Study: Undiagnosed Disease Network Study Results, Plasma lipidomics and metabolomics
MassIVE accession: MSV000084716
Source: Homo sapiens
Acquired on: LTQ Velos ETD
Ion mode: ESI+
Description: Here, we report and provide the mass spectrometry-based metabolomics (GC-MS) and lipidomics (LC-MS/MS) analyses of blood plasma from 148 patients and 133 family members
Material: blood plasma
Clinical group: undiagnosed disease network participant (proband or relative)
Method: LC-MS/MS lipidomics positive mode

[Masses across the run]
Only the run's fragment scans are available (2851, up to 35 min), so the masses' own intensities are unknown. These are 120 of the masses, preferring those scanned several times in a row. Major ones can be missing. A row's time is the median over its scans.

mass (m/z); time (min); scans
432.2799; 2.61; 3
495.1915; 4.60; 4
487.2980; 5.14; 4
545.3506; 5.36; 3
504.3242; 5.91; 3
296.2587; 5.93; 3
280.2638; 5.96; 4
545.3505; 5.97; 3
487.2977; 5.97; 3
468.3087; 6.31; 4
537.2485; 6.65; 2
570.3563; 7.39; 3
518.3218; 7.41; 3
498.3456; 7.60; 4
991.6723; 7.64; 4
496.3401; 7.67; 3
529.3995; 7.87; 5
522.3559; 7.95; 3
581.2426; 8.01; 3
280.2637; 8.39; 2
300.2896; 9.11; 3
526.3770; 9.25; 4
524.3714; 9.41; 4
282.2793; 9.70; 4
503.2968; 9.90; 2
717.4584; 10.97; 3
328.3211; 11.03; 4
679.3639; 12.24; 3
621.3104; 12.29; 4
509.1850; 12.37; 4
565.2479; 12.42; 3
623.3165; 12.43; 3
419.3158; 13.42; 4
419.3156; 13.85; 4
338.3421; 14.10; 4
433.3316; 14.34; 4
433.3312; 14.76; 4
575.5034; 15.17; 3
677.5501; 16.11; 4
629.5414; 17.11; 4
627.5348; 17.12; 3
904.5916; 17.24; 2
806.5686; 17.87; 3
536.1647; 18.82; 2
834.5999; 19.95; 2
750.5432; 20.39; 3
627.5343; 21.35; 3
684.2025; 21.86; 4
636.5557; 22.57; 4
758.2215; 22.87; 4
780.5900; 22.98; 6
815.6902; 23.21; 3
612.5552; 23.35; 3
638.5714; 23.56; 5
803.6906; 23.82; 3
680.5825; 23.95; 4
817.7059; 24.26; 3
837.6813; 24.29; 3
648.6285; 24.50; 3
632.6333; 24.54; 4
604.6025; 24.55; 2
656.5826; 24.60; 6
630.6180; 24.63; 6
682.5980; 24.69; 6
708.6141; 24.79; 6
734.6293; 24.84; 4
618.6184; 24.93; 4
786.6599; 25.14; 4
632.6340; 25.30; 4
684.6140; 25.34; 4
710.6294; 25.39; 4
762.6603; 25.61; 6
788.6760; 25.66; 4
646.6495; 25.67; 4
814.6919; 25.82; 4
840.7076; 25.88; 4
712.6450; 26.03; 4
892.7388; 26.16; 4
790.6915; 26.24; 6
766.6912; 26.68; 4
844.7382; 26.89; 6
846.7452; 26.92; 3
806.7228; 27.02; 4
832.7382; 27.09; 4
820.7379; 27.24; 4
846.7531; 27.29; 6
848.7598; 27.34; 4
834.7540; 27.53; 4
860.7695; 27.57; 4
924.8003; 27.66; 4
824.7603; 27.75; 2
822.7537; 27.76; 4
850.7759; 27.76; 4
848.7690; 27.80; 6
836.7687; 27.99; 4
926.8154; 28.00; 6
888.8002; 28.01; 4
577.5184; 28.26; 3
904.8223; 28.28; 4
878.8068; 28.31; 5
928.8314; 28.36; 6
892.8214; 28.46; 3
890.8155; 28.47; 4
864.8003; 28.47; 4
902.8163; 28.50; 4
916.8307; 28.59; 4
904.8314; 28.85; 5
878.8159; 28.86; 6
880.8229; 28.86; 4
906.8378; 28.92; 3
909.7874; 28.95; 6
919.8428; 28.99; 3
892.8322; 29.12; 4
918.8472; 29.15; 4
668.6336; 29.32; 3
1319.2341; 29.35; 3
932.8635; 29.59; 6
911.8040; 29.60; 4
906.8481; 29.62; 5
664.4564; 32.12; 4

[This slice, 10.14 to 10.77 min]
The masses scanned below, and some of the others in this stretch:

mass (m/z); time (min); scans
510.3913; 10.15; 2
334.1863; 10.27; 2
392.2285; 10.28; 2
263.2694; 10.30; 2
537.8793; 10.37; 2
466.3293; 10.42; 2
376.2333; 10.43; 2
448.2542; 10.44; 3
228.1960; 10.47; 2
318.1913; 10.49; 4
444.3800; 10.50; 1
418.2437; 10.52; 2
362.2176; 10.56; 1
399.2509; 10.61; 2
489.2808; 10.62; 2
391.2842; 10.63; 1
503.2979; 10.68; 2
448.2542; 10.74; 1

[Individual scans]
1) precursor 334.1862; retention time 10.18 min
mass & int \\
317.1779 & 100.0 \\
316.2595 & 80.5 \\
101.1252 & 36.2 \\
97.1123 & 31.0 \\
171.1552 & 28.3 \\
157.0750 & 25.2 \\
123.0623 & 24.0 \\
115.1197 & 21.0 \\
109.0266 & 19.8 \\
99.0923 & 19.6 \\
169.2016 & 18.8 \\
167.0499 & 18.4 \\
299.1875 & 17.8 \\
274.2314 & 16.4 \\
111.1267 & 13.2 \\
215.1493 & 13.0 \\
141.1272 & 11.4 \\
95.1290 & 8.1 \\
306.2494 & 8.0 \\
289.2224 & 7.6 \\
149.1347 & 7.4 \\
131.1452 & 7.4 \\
Ion formula C15H28NO7+; adduct and structure open. A better scan would help confirm this. Much of the strong signal is not assigned to this ion.

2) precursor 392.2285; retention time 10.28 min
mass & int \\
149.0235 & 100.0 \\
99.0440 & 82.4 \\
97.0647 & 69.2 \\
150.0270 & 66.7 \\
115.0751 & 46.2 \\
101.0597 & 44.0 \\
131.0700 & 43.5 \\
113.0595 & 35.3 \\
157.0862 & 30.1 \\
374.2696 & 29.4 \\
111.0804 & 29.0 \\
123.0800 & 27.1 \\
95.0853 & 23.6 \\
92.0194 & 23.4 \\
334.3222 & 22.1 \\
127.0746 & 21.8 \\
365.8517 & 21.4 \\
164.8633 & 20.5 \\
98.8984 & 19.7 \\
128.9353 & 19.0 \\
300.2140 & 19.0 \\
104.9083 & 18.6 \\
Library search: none. Formula: undetermined. Low-mass fragments fit 157.0862 C8H13O3+, 131.0700 C6H11O3+, 113.0595 C6H9O2+, 111.0804 C7H11O+, 101.0597 C5H9O2+, 99.0440 C5H7O2+, 97.0647 C6H9O+, 95.0853 C7H11+.

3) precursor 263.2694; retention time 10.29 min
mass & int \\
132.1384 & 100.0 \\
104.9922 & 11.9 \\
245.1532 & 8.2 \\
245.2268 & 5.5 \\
Tentative composition C14H35N2O2+.
Peak formulas, by exact mass: 132.1384 C7H18NO+

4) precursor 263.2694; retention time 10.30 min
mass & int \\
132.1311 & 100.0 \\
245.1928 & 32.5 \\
Tentative composition C14H35N2O2+. A better scan would help confirm this. Much of the strong signal is not assigned to this ion.

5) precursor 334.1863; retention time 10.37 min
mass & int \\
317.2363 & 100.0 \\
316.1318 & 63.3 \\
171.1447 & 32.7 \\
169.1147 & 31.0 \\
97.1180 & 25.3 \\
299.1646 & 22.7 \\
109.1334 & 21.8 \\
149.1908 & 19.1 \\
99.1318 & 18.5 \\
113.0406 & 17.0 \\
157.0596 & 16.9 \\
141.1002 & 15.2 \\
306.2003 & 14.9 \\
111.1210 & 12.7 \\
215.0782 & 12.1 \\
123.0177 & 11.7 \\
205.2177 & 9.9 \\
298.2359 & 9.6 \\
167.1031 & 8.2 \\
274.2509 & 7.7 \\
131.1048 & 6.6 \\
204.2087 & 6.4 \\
Tentative composition C15H28NO7+. A better scan would help confirm this. Much of the strong signal is not assigned to this ion.

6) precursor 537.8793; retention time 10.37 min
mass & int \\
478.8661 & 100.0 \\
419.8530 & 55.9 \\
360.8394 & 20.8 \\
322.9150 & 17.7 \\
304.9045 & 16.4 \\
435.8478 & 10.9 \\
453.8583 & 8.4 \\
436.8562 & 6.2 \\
Likely inorganic or metal-containing ion.

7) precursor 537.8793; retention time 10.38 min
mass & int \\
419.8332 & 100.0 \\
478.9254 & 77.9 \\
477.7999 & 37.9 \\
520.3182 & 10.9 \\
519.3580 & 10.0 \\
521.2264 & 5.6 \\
Likely inorganic or metal-containing ion. A better scan would help confirm this.

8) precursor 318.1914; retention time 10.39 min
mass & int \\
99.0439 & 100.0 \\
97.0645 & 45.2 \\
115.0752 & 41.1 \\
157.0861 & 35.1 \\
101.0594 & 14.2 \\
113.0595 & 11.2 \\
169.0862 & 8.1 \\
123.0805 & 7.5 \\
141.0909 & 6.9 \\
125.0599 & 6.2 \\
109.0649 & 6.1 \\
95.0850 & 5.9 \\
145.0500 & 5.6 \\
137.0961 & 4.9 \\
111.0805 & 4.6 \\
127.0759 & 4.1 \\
C15H28NO6+; most likely C15H24O6 as [M+NH4]+. No structure assigned.
Candidates for C15H24O6 [M+NH4]+, with the chance of each: CC=COC1C(C2COC(C)(C)O2)OC2OC(C)(C)OC21: 0.11; not listed: 0.89
Peak formulas, by exact mass: 169.0862 C9H13O3+; 157.0861 C8H13O3+; 145.0500 C6H9O4+; 141.0909 C8H13O2+; 137.0961 C9H13O+; 127.0759 C7H11O2+; 125.0599 C7H9O2+; 123.0805 C8H11O+; 115.0752 C6H11O2+; 113.0595 C6H9O2+; 111.0805 C7H11O+; 109.0649 C7H9O+; 101.0594 C5H9O2+; 99.0439 C5H7O2+; 97.0645 C6H9O+; 95.0850 C7H11+

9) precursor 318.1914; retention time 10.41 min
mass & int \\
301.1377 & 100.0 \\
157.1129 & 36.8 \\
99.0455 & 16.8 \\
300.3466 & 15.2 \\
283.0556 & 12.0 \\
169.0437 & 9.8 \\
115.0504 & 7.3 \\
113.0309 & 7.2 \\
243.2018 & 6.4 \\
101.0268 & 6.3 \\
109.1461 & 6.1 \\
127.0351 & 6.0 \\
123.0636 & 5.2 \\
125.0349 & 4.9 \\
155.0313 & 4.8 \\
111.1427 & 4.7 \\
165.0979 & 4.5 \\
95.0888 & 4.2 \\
Ion formula C15H28NO6+; adduct and structure open. A better scan would help confirm this. Much of the strong signal is not assigned to this ion.

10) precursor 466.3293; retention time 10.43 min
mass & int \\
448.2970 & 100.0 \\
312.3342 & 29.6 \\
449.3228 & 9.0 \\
Ion formula C23H49NO6P+; adduct and structure open. A better scan would help confirm this.

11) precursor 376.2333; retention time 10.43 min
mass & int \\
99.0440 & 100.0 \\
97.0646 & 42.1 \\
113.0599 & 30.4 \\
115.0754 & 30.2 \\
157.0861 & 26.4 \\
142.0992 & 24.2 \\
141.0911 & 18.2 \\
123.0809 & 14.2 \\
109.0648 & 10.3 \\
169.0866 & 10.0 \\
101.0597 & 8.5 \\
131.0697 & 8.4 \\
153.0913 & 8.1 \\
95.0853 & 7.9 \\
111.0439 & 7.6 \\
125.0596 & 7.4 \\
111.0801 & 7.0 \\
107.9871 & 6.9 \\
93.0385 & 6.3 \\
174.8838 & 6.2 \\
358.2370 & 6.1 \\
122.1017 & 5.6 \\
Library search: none. Formula candidates: C18H34NO7+ 0.80. If C18H34NO7+: fragment formulas: 169.0866 C9H13O3+, 157.0861 C8H13O3+, 153.0913 C9H13O2+, 141.0911 C8H13O2+, 131.0697 C6H11O3+, 125.0596 C7H9O2+, 123.0809 C8H11O+, 115.0754 C6H11O2+, 113.0599 C6H9O2+, 111.0801 C7H11O+, 111.0439 C6H7O2+, 109.0648 C7H9O+, 101.0597 C5H9O2+, 99.0440 C5H7O2+, 97.0646 C6H9O+, 95.0853 C7H11+.

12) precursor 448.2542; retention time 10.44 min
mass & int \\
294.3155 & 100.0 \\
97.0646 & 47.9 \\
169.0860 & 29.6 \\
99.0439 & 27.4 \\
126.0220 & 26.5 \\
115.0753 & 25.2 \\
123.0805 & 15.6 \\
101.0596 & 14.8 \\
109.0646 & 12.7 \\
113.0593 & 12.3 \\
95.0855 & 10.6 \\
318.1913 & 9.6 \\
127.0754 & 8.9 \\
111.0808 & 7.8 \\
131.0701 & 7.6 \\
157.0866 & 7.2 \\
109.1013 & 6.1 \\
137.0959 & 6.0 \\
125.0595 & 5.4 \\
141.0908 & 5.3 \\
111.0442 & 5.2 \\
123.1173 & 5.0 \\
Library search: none. Formula candidates: C22H42NO4S2+ 0.15. Low-mass fragments fit 157.0866 C8H13O3+, 137.0959 C9H13O+, 131.0701 C6H11O3+, 127.0754 C7H11O2+, 125.0595 C7H9O2+, 123.1173 C9H15+, 123.0805 C8H11O+, 115.0753 C6H11O2+, 111.0808 C7H11O+, 111.0442 C6H7O2+, 109.1013 C8H13+, 109.0646 C7H9O+, 101.0596 C5H9O2+, 99.0439 C5H7O2+, 97.0646 C6H9O+, 95.0855 C7H11+.

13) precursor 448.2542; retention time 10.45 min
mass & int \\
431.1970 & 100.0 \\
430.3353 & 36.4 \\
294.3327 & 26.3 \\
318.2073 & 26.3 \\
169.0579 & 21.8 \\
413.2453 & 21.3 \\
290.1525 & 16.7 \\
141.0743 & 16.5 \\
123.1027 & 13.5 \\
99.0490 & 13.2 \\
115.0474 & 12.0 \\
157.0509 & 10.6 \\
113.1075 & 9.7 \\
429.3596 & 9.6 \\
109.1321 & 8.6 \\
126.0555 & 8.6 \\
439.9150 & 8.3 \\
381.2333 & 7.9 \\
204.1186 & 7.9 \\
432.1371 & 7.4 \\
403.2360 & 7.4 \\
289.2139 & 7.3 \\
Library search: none. Formula: undetermined. Low-mass fragments fit 157.0509 C8H5N4+, 126.0555 C6H8NO2+, 113.1075 C6H13N2+.

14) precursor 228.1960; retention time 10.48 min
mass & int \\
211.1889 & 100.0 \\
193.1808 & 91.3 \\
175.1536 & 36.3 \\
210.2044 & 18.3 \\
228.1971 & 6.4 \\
Tentative composition C13H26NO2+. A better scan would help confirm this. Much of the strong signal is not assigned to this ion.

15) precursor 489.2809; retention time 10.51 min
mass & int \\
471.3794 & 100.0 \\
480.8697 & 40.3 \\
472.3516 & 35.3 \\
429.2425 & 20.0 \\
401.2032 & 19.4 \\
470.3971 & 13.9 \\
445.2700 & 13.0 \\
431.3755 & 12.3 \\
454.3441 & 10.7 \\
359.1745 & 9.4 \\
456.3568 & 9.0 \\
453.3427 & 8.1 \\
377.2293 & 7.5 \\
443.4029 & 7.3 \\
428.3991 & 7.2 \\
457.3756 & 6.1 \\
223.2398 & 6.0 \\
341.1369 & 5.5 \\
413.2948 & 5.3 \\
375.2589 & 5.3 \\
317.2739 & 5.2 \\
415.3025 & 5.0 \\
Tentative composition C26H42NaO7+. A better scan would help confirm this.

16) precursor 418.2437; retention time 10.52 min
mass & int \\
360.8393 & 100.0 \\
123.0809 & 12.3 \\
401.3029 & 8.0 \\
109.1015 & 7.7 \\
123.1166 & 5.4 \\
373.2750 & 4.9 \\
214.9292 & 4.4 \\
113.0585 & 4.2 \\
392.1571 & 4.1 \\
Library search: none. Formula: undetermined. Low-mass fragments fit 123.1166 C9H15+, 123.0809 C8H11O+, 109.1015 C8H13+.

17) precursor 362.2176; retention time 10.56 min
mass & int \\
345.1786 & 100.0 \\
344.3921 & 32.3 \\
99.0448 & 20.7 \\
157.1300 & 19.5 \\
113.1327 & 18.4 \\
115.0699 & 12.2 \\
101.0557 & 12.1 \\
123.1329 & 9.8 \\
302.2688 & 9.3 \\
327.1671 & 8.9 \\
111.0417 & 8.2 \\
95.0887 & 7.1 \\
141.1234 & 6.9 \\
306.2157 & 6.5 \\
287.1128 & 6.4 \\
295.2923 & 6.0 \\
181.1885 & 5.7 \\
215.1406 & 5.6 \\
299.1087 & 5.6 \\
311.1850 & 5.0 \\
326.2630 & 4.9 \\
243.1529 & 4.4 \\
Ion formula C17H32NO7+; adduct and structure open. A better scan would help confirm this.

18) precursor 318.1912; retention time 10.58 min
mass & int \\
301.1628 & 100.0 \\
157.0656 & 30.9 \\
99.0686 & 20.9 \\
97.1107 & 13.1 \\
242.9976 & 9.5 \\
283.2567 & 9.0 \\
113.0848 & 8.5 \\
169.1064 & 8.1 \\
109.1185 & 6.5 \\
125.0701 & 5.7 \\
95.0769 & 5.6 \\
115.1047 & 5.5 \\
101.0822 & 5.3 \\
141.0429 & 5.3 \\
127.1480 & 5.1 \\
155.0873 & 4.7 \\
Tentative composition C15H28NO6+. A better scan would help confirm this.

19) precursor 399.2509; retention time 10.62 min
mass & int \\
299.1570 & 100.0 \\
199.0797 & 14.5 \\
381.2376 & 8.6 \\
Ion formula C18H40O7P+; adduct and structure open. A better scan would help confirm this. Much of the strong signal is not assigned to this ion.

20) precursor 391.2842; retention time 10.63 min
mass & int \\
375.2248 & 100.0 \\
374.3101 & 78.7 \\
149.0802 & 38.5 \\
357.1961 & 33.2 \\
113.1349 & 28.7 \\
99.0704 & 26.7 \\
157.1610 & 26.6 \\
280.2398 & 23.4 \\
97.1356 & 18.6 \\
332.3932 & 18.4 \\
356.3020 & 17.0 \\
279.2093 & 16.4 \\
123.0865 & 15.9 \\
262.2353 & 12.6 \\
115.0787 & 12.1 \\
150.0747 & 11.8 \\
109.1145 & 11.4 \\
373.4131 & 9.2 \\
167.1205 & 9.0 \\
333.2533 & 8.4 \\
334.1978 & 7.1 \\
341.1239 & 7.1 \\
Tentative composition C24H39O4+. Much of the strong signal is not assigned to this ion.

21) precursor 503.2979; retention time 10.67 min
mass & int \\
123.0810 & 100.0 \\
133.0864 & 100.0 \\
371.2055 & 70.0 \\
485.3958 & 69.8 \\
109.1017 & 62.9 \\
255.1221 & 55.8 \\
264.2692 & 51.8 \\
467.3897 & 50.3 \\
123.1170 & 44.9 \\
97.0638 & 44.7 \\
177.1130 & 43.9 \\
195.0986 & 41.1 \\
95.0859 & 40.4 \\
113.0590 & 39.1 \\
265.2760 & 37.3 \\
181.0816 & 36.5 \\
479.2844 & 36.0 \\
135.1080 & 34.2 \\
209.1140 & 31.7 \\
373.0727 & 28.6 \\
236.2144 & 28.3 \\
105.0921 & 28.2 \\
Tentative composition C27H44NaO7+.
Peak formulas, by exact mass: 255.1221 C13H19O5+; 209.1140 C10H18NaO3+; 195.0986 C9H16NaO3+; 123.1170 C9H15+; 123.0810 C8H11O+; 113.0590 C6H9O2+; 109.1017 C8H13+; 95.0859 C7H11+

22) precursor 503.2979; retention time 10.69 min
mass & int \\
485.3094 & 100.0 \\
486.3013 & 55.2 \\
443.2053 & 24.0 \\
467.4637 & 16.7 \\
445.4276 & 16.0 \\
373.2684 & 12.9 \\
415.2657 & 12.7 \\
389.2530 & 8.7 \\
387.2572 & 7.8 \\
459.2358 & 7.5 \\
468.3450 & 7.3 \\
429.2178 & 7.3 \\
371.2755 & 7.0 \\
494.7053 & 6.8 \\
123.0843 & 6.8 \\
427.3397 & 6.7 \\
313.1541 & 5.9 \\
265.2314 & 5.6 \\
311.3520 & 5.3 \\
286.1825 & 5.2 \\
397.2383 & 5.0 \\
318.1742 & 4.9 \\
Tentative composition C27H44NaO7+.

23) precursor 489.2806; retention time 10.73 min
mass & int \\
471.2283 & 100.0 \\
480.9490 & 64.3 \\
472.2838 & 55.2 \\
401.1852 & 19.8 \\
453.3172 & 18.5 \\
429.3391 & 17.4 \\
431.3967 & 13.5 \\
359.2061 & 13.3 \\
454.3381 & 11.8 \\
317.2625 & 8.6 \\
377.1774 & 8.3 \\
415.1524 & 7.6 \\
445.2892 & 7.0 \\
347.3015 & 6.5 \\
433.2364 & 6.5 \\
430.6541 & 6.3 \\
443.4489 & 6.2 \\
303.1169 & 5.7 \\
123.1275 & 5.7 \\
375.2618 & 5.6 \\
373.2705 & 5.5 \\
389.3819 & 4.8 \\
Tentative composition C26H42NaO7+. A better scan would help confirm this.

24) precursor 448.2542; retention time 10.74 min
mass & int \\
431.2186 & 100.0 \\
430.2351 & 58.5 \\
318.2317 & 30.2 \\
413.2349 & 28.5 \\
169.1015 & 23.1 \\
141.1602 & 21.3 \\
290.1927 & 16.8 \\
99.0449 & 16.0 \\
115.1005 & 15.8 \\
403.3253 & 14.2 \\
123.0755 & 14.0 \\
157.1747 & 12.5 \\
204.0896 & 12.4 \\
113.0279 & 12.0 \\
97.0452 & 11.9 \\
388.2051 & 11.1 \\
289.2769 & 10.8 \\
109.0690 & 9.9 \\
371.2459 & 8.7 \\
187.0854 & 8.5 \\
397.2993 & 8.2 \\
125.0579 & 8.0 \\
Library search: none. Formula: undetermined. Low-mass fragments fit 169.1015 C13H13+.

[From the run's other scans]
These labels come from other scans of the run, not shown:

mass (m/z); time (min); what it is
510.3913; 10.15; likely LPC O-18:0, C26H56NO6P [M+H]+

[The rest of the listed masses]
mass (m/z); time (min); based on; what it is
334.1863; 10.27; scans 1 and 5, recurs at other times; probably C15H28NO7+ (the spectrum may be mixed) (perhaps background, or a peak's tail)
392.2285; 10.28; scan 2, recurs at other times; unknown (perhaps background, or a peak's tail)
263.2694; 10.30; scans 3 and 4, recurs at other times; tentatively C14H35N2O2+ (perhaps background, or a peak's tail)
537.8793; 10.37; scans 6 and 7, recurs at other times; probably an inorganic or metal-containing ion (perhaps background, or a peak's tail)
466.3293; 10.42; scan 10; probably C23H49NO6P+
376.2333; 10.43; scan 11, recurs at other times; unknown (perhaps background, or a peak's tail)
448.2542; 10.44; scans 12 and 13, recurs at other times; unknown (perhaps background, or a peak's tail)
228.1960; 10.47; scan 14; tentatively C13H26NO2+ (the spectrum may be mixed)
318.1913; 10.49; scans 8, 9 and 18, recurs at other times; probably C15H24O6 [M+NH4]+ (perhaps background, or a peak's tail)
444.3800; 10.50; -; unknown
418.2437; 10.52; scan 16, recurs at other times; unknown (perhaps background, or a peak's tail)
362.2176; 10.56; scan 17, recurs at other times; probably C17H32NO7+ (perhaps background, or a peak's tail)
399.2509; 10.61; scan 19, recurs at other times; probably C18H40O7P+ (the spectrum may be mixed) (perhaps background, or a peak's tail)
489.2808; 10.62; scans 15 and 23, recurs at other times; tentatively C26H42NaO7+ (perhaps background, or a peak's tail)
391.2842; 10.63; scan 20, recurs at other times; tentatively C24H39O4+ (the spectrum may be mixed) (perhaps background, or a peak's tail)
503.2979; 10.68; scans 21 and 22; tentatively C27H44NaO7+
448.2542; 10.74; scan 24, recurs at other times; unknown (perhaps background, or a peak's tail)